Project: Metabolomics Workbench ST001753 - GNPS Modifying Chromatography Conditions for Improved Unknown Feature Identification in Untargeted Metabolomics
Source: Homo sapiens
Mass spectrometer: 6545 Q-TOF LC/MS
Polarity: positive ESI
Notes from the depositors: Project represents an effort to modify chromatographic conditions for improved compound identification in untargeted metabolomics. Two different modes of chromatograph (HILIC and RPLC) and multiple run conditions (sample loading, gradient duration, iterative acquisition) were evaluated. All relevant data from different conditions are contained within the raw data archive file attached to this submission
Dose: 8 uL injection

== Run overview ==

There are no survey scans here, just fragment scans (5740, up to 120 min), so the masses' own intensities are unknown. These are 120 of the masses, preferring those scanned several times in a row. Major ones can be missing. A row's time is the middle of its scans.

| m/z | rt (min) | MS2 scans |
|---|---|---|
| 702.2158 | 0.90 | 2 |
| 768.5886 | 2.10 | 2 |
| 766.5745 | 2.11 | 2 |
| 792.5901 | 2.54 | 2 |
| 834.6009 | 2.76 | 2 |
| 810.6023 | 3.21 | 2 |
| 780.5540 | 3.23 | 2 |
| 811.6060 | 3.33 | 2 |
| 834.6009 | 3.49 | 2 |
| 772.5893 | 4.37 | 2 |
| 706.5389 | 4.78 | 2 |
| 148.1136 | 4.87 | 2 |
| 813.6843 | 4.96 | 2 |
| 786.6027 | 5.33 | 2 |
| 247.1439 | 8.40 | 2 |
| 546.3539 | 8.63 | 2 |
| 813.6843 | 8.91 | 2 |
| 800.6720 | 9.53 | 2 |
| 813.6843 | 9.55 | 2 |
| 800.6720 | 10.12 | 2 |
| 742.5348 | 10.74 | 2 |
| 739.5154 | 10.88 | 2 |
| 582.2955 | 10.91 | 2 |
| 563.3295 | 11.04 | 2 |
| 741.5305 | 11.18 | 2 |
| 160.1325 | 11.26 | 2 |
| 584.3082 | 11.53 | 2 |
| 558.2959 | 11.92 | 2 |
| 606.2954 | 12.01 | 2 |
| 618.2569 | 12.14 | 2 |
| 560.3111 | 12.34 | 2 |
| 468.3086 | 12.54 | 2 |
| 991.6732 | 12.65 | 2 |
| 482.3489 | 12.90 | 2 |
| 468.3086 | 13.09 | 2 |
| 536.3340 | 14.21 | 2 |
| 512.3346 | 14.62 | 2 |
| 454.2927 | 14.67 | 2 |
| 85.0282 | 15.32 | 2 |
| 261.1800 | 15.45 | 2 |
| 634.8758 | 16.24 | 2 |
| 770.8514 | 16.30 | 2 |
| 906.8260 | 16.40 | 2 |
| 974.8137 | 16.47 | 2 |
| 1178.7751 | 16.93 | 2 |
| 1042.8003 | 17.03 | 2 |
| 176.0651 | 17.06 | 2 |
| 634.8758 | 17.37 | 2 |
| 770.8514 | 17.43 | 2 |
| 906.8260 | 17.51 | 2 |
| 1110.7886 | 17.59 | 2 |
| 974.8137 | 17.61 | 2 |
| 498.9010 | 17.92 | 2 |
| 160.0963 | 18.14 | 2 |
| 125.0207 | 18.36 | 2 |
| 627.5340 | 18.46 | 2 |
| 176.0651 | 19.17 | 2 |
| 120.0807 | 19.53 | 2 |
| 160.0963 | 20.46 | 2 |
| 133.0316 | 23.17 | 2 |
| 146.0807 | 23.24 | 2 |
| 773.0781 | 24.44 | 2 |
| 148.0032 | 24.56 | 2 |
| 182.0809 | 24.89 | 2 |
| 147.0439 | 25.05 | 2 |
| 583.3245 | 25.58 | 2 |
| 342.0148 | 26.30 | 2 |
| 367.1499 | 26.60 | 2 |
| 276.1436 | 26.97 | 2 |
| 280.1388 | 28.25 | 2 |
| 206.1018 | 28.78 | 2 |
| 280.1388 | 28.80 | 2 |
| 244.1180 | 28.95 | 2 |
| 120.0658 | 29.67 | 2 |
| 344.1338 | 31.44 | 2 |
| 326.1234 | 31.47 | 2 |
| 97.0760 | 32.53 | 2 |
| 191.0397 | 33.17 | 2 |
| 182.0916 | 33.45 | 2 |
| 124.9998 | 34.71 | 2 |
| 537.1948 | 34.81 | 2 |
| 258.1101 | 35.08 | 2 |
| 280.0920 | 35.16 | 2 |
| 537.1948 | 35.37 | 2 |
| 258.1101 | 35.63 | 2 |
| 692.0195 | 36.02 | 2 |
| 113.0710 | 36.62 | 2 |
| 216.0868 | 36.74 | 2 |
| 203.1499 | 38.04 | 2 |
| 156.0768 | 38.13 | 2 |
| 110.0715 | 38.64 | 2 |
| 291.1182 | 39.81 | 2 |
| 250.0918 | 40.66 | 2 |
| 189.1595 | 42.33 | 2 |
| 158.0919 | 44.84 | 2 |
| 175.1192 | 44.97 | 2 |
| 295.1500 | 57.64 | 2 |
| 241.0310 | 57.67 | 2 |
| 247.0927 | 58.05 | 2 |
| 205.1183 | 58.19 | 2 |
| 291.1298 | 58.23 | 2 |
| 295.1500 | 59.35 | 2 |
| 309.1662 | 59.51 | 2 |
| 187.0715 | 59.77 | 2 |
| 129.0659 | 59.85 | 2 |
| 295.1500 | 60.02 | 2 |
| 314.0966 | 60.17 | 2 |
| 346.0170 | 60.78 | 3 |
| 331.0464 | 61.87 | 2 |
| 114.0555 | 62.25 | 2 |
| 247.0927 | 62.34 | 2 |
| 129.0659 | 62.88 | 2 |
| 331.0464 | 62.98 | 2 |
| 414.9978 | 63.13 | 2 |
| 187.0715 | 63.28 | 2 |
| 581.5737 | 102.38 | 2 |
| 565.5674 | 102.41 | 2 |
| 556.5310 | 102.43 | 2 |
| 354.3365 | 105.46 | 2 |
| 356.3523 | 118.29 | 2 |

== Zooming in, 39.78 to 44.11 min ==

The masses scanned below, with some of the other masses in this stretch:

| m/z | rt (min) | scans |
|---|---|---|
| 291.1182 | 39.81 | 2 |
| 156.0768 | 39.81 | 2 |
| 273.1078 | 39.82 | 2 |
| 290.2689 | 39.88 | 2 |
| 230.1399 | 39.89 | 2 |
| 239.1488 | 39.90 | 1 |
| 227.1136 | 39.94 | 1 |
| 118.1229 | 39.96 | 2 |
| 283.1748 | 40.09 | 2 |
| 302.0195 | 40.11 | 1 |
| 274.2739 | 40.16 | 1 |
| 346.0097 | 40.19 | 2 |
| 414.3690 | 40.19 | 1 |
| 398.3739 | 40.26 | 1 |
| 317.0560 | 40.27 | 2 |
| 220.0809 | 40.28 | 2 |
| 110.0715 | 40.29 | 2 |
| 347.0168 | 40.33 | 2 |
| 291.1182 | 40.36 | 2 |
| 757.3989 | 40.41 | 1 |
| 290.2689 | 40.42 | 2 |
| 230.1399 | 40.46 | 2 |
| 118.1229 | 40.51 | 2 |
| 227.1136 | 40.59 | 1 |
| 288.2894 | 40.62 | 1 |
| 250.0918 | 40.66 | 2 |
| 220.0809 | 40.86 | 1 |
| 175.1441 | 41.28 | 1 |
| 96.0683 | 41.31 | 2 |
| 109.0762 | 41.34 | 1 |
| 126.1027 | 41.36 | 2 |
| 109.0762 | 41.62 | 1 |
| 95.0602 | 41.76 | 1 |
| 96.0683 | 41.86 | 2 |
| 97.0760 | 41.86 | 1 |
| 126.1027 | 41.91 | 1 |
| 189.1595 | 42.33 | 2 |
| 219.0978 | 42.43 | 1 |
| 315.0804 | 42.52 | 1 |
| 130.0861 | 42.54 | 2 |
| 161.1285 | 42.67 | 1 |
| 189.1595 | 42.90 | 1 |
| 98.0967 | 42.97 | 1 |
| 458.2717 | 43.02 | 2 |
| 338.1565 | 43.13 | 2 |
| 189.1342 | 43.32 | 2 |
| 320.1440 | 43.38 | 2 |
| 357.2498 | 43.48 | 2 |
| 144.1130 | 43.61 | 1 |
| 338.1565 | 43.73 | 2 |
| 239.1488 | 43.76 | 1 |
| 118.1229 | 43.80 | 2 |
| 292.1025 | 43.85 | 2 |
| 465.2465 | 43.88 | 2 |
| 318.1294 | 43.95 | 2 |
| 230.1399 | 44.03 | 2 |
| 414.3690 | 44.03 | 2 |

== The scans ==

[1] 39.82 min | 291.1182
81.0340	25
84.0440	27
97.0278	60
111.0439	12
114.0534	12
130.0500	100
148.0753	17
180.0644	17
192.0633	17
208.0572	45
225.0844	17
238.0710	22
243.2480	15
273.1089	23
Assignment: C11H19N2O7+; most likely C11H18N2O7 as [M+H]+. No structure assigned. Estimated probability 0.73. Class: Carboxylic acids and derivatives.
Assigned peaks:
- 81.0340 C5H5O+
- 84.0440 C4H6NO+
- 97.0278 C5H5O2+
- 111.0439 C6H7O2+
- 130.0500 C5H8NO3+
- 148.0753 C9H10NO+
- 180.0644 C9H10NO3+
- 238.0710 C11H12NO5+
- 273.1089 C11H17N2O6+
Structure candidates, most likely first:
- Chrysopine, NC(=O)CCC1NCC2(OCC(O)C(O)C2O)OC1=O as [M+H]+: 0.25
- NC(=O)CCC(NCC(=O)C(O)C(O)C(O)CO)C(=O)O as [M+H-H2O]+: 0.21
- none of these: 0.54

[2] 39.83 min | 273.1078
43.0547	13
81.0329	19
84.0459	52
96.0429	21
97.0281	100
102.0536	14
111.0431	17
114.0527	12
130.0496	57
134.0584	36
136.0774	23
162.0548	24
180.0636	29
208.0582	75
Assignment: Comes out with scan 1, and the two masses fit one molecule, C11H18N2O7, as [M+H]+ there and [M+H-H2O]+ here. The ion is then C11H17N2O6+.
Assigned peaks:
- 43.0547 C3H7+
- 81.0329 C5H5O+
- 97.0281 C5H5O2+
- 111.0431 C6H7O2+
- 130.0496 C5H8NO3+
- 162.0548 C9H8NO2+

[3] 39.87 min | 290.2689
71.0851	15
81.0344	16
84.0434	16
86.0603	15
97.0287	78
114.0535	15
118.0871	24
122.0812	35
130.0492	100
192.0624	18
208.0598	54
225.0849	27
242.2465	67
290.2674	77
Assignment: Tentative composition C16H36NO3+.

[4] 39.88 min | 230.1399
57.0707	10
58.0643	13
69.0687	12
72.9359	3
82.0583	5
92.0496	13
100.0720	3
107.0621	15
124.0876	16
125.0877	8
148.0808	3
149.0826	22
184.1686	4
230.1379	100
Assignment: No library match. No confident formula. Low-mass fragments fit 58.0643 C3H8N+, 57.0707 C4H9+.

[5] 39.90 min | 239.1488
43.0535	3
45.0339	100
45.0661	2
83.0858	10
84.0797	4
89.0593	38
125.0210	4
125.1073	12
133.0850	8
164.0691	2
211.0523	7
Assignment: Likely pentaethylene glycol, OCCOCCOCCOCCOCCO or a close isomer (C10H22O6, [M+H]+). Estimated probability 0.78. Class: Organooxygen compounds.
Assigned peaks:
- 45.0339 C2H5O+
- 83.0858 C6H11+
- 89.0593 C4H9O2+
- 133.0850 C6H13O3+
Structure candidates for C10H22O6 [M+H]+, most likely first:
- pentaethylene glycol, OCCOCCOCCOCCOCCO: 0.37
- none of these: 0.63

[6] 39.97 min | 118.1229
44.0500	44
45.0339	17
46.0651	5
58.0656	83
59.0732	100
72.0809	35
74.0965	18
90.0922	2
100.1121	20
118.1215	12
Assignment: [M+H]+ of C6H15NO, probably N,N-Diethylethanolamine, CCN(CC)CCO. Estimated probability 0.80. Class: Organonitrogen compounds.
Assigned peaks:
- 44.0500 C2H6N+
- 45.0339 C2H5O+
- 46.0651 C2H8N+
- 58.0656 C3H8N+
- 72.0809 C4H10N+
- 74.0965 C4H12N+
- 100.1121 C6H14N+
- 118.1215 C6H16NO+ precursor
Structure candidates for C6H15NO [M+H]+, most likely first:
- N,N-Diethylethanolamine, CCN(CC)CCO: 0.80
- none of these: 0.20

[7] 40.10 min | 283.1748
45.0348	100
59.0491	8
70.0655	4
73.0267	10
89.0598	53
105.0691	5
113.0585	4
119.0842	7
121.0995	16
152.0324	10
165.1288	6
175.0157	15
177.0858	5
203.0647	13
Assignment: The ion is C12H27O7+. A better scan would help confirm this.

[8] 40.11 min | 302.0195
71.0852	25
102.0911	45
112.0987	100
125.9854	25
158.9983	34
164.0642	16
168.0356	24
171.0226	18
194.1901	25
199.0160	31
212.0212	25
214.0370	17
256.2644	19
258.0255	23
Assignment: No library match. No confident formula. Low-mass fragments fit 71.0852 C5H11+.

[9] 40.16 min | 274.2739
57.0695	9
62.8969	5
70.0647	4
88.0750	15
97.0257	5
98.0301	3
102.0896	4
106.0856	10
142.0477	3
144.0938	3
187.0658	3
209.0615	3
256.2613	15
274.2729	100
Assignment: [M+H]+ of C16H35NO2; a weak lead is Lauryldiethanolamine, CCCCCCCCCCCCN(CCO)CCO or something close to it.

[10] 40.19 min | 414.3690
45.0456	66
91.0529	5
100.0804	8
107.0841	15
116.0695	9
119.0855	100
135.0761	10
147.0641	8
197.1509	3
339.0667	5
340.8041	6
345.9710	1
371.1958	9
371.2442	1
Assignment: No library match. No confident formula. Low-mass fragments fit 119.0855 C9H11+, 116.0695 C5H10NO2+.

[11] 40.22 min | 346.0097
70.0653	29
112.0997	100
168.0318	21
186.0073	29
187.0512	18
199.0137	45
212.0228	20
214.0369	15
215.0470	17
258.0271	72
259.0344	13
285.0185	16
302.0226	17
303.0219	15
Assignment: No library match. No confident formula. Low-mass fragments fit 70.0653 C4H8N+. Often a marker: 70.0653 (proline immonium); isomers are possible.

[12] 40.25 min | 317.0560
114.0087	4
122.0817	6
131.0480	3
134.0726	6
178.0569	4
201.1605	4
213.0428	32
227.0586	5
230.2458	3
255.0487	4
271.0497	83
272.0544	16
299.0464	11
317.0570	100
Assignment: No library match. No confident formula. Mass differences fit CH2O2 to 271.0497.

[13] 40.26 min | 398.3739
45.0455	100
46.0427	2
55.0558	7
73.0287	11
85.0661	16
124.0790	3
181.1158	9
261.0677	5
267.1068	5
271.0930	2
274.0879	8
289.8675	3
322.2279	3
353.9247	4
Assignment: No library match. Ranked ion formulas (unconfirmed): C23H48N3O2+, score 0.11. Low-mass fragments fit 73.0287 C3H5O2+.

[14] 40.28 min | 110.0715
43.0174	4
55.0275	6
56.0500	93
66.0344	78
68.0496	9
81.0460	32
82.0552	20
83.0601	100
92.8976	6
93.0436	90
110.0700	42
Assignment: C5H8N3+; most likely C5H7N3 as [M+H]+. No structure assigned. Estimated probability 0.87.
Assigned peaks:
- 56.0500 C3H6N+
- 66.0344 C4H4N+
- 68.0496 C4H6N+
- 83.0601 C4H7N2+
- 93.0436 C5H5N2+
- 110.0700 C5H8N3+ precursor
Structure candidates for C5H7N3 [M+H]+, most likely first:
- 2-(1H-imidazol-5-yl)ethenamine, NC=Cc1cnc[nH]1: 0.06
- 3,4-diaminopyridine, N=c1cc[nH]cc1N: 0.04
- none of these: 0.90

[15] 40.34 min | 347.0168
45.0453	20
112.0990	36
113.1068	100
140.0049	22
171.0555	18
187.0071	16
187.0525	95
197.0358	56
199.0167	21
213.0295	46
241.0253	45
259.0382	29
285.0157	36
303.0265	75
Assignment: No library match. No confident formula. Mass differences fit CO2 to 303.0265. Low-mass fragments fit 113.1068 C6H13N2+.

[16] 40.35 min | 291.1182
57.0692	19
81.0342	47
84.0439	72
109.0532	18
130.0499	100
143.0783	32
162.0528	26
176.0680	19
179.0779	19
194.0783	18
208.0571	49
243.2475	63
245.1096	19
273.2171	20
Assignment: Tentative composition C11H19N2O7+. Estimated probability 0.61.
Assigned peaks:
- 57.0692 C4H9+
- 81.0342 C5H5O+
- 84.0439 C4H6NO+
- 130.0499 C5H8NO3+

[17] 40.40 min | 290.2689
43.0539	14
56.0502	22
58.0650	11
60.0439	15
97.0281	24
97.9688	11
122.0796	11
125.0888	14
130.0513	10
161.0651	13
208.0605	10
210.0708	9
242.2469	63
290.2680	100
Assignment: Tentative composition C16H36NO3+.

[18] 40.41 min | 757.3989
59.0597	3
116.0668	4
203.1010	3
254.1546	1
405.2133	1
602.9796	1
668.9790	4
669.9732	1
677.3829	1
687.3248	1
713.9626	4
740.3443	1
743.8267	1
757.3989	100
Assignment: Tentative composition C35H53N10O9+.

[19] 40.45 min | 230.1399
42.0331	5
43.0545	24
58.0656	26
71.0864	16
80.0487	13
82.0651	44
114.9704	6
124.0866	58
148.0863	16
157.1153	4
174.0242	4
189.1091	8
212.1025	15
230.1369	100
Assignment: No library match. Ranked ion formulas (unconfirmed): C12H16N5+, score 0.87. If C12H16N5+: assigned product ions: 148.0863 C8H10N3+, 124.0866 C6H10N3+, 82.0651 C5H8N+, 80.0487 C5H6N+, 71.0864 C5H11+, 58.0656 C3H8N+, 43.0545 C3H7+, 42.0331 C2H4N+.

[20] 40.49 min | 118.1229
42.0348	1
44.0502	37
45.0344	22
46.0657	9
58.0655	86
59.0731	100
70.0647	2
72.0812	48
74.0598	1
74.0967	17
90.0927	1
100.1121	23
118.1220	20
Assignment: [M+H]+ of C6H15NO, probably N,N-Diethylethanolamine, CCN(CC)CCO. Estimated probability 0.80. Class: Organonitrogen compounds.
Assigned peaks:
- 44.0502 C2H6N+
- 45.0344 C2H5O+
- 46.0657 C2H8N+
- 58.0655 C3H8N+
- 72.0812 C4H10N+
- 74.0967 C4H12N+
- 100.1121 C6H14N+
- 118.1220 C6H16NO+ precursor
Structure candidates for C6H15NO [M+H]+, most likely first:
- N,N-Diethylethanolamine, CCN(CC)CCO: 0.80
- none of these: 0.20

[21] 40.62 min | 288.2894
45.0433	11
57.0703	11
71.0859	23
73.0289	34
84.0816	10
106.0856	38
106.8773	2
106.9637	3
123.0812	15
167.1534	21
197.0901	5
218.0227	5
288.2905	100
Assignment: The ion is C17H38NO2+. Estimated probability 0.97.
Assigned peaks:
- 57.0703 C4H9+
- 71.0859 C5H11+
- 73.0289 C3H5O2+
- 84.0816 C5H10N+
- 106.0856 C4H12NO2+
- 288.2905 C17H38NO2+ precursor

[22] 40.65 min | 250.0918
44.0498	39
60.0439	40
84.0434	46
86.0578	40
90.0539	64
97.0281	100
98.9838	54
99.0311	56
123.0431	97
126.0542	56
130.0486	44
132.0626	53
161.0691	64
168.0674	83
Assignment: Tentative composition C9H16NO7+. Estimated probability 0.82.
Assigned peaks:
- 44.0498 C2H6N+
- 60.0439 C2H6NO+
- 84.0434 C4H6NO+
- 90.0539 C3H8NO2+
- 97.0281 C5H5O2+
- 123.0431 C7H7O2+
- 126.0542 C6H8NO2+

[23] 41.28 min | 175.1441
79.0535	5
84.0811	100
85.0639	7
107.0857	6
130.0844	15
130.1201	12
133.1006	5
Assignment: [M+H]+ of C8H18N2O2, probably N6,N6-Dimethyllysine, CN(C)CCCCC(N)C(=O)O. Estimated probability 0.77. Class: Carboxylic acids and derivatives.
Assigned peaks:
- 79.0535 C6H7+
- 84.0811 C5H10N+
- 85.0639 C5H9O+
Structure candidates for C8H18N2O2 [M+H]+, most likely first:
- N6,N6-Dimethyllysine, CN(C)CCCCC(N)C(=O)O: 0.77
- none of these: 0.23

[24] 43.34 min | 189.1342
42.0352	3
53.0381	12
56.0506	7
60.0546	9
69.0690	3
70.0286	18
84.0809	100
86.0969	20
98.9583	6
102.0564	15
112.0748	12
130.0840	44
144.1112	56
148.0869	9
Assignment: The ion is C7H17N4O2+. Estimated probability 1.00. Class: Carboxylic acids and derivatives.
Assigned peaks:
- 53.0381 C4H5+
- 70.0286 C3H4NO+
- 84.0809 C5H10N+
- 86.0969 C5H12N+
- 112.0748 C6H10NO+

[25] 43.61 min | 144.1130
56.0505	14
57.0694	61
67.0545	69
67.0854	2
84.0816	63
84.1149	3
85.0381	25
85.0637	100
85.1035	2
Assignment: C6H14N3O+; most likely C6H13N3O as [M+H]+. No structure assigned. Estimated probability 0.92.
Assigned peaks:
- 57.0694 C4H9+
- 67.0545 C5H7+
- 84.0816 C5H10N+

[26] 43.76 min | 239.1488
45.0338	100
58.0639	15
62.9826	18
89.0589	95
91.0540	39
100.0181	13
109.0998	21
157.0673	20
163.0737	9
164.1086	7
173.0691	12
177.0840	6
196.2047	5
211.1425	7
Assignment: [M+H]+ of C10H22O6; best candidate, uncertain: pentaethylene glycol, OCCOCCOCCOCCOCCO. Estimated probability 0.52.
Assigned peaks:
- 45.0338 C2H5O+
- 89.0589 C4H9O2+
- 91.0540 C7H7+
Structure candidates for C10H22O6 [M+H]+, most likely first:
- pentaethylene glycol, OCCOCCOCCOCCOCCO: 0.52
- none of these: 0.48

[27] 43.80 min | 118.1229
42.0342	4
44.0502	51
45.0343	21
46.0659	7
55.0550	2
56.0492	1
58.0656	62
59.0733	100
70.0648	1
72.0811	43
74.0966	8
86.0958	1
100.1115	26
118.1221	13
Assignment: [M+H]+ of C6H15NO, probably N,N-Diethylethanolamine, CCN(CC)CCO. Estimated probability 0.80. Class: Organonitrogen compounds.
Assigned peaks:
- 44.0502 C2H6N+
- 45.0343 C2H5O+
- 46.0659 C2H8N+
- 58.0656 C3H8N+
- 72.0811 C4H10N+
- 74.0966 C4H12N+
- 100.1115 C6H14N+
- 118.1221 C6H16NO+ precursor
Structure candidates for C6H15NO [M+H]+, most likely first:
- N,N-Diethylethanolamine, CCN(CC)CCO: 0.80
- none of these: 0.20

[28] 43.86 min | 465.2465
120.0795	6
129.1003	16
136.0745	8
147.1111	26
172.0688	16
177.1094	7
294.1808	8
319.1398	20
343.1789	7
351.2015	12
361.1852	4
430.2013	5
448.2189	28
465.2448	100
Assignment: Tentative composition C21H33N6O6+. A better scan would help confirm this. Estimated probability 0.72.
Assigned peaks:
- 136.0745 C6H8N4+•
- 294.1808 C15H24N3O3+
- 319.1398 C15H19N4O4+
- 351.2015 C17H27N4O4+
- 361.1852 C18H25N4O4+
- 448.2189 C21H30N5O6+
- 465.2448 C21H33N6O6+ precursor

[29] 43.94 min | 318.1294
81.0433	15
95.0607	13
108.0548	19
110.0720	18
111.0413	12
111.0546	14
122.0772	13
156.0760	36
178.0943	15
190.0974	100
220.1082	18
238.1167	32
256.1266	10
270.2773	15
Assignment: C12H20N3O7+; most likely C12H19N3O7 as [M+H]+. No structure assigned. Estimated probability 0.92. Class: Carboxylic acids and derivatives. A better scan would help confirm this.
Assigned peaks:
- 95.0607 C5H7N2+
- 108.0548 C5H6N3+
- 110.0720 C5H8N3+
- 111.0546 C5H7N2O+
- 156.0760 C6H10N3O2+
- 190.0974 C10H12N3O+
- 220.1082 C11H14N3O2+
Structure candidates for C12H19N3O7 [M+H]+, most likely first:
- <small>D</small>-Fructose-<small>L</small>-histidine, O=C(O)C(Cc1cnc[nH]1)NCC(=O)C(O)C(O)C(O)CO: 0.18
- N-(1-Deoxy-1-fructosyl)histidine, O=C(O)C(Cc1c[nH]cn1)NCC1(O)OC(CO)C(O)C1O: 0.11
- O=C(O)C(Cc1cnc[nH]1)NCC1(O)OCC(O)C(O)C1O: 0.04
- none of these: 0.67

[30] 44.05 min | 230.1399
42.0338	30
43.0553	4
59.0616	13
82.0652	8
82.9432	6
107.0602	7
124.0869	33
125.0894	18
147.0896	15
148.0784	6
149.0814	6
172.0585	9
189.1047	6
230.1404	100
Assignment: The ion is C12H16N5+. A better scan would help confirm this. Estimated probability 0.92.
Assigned peaks:
- 42.0338 C2H4N+
- 82.0652 C5H8N+
- 107.0602 C6H7N2+
- 124.0869 C6H10N3+
- 149.0814 C7H9N4+
- 230.1404 C12H16N5+ precursor

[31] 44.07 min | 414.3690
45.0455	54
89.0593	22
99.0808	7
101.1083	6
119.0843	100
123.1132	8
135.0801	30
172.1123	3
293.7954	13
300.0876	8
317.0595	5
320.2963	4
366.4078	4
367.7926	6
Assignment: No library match. No confident formula. Low-mass fragments fit 99.0808 C6H11O+, 89.0593 C4H9O2+. Often a marker: 89.0593 (polyethylene glycol unit); isomers are possible.

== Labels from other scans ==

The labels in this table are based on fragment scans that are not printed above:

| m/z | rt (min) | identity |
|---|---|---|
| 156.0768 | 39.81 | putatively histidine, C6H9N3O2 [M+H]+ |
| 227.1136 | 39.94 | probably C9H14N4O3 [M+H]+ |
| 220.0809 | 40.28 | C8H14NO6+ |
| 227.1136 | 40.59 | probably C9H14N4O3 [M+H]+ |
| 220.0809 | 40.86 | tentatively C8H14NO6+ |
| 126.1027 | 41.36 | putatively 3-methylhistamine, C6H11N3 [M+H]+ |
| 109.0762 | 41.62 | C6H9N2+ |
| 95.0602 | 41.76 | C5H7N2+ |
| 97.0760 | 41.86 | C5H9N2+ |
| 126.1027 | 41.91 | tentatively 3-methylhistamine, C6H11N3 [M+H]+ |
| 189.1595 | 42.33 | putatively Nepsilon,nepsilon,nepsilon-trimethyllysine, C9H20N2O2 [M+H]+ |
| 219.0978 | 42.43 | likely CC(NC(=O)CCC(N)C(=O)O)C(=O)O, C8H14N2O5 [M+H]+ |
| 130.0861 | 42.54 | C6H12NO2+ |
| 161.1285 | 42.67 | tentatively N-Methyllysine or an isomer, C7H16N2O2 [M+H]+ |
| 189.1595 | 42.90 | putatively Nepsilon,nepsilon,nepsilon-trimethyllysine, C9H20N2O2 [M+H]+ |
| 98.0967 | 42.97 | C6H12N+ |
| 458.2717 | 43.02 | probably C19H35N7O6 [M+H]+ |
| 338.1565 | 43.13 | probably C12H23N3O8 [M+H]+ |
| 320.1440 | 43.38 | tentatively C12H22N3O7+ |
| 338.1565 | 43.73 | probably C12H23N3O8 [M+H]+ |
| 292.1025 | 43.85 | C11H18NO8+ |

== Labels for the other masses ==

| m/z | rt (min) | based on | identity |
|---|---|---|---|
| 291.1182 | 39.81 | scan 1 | probably C11H18N2O7 [M+H]+ |
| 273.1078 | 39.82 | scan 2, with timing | probably [M+H-H2O]+ of the molecule that gives 291.1182 (C11H18N2O7) |
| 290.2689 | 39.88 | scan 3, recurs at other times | tentatively C16H36NO3+ (perhaps background, or a peak's tail) |
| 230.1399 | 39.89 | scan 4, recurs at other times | unknown (perhaps background, or a peak's tail) |
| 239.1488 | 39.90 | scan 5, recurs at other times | likely pentaethylene glycol or an isomer, C10H22O6 [M+H]+, usually a lab contaminant (perhaps background, or a peak's tail) |
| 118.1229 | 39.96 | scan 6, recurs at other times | likely N,N-Diethylethanolamine, C6H15NO [M+H]+, usually a lab contaminant (perhaps background, or a peak's tail) |
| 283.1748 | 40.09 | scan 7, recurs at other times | probably C12H27O7+ (perhaps background, or a peak's tail) |
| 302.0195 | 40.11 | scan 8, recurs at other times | unknown (perhaps background, or a peak's tail) |
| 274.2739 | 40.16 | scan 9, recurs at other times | tentatively Lauryldiethanolamine or an isomer, C16H35NO2 [M+H]+, usually a lab contaminant (perhaps background, or a peak's tail) |
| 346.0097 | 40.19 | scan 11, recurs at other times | unknown (perhaps background, or a peak's tail) |
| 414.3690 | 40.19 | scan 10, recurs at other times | unknown (perhaps background, or a peak's tail) |
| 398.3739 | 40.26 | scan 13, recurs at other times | unknown (perhaps background, or a peak's tail) |
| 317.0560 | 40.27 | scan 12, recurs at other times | unknown (perhaps background, or a peak's tail) |
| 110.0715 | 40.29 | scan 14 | probably C5H7N3 [M+H]+ |
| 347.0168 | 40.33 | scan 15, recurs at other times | unknown (perhaps background, or a peak's tail) |
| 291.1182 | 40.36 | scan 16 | tentatively C11H19N2O7+ |
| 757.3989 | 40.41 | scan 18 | tentatively C35H53N10O9+ |
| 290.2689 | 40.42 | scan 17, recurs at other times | tentatively C16H36NO3+ (perhaps background, or a peak's tail) |
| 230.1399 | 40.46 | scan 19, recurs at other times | unknown (perhaps background, or a peak's tail) |
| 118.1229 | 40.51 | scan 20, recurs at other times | likely N,N-Diethylethanolamine, C6H15NO [M+H]+, usually a lab contaminant (perhaps background, or a peak's tail) |
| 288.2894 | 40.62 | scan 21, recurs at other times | C17H38NO2+ (perhaps background, or a peak's tail) |
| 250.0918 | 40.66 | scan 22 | tentatively C9H16NO7+ |
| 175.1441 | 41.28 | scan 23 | likely N6,N6-Dimethyllysine, C8H18N2O2 [M+H]+ |
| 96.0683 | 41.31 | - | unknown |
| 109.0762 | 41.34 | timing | probably [M+H-NH3]+ of the molecule that gives 126.1027 (putatively 3-methylhistamine) |
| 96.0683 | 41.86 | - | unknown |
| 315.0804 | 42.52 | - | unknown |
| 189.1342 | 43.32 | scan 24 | C7H17N4O2+ |
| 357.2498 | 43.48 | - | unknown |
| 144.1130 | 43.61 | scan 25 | probably C6H13N3O [M+H]+ |
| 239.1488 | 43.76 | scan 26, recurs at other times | tentatively pentaethylene glycol, C10H22O6 [M+H]+, usually a lab contaminant (perhaps background, or a peak's tail) |
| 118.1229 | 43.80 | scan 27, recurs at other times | likely N,N-Diethylethanolamine, C6H15NO [M+H]+, usually a lab contaminant (perhaps background, or a peak's tail) |
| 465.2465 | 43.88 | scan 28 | tentatively C21H33N6O6+ |
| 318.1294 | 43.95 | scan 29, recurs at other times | probably C12H19N3O7 [M+H]+ (perhaps background, or a peak's tail) |
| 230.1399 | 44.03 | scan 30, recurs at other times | probably C12H16N5+ (perhaps background, or a peak's tail) |
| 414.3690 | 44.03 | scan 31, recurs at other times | unknown (perhaps background, or a peak's tail) |

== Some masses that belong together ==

- At 39.81 min, 2 masses probably come from one molecule, C11H18N2O7: 291.1182 [M+H]+ and 273.1078 [M+H-H2O]+.
- At 41.36 min, 2 masses probably come from one molecule, putatively 3-methylhistamine (C6H11N3): 126.1027 [M+H]+ and 109.0762 [M+H-NH3]+.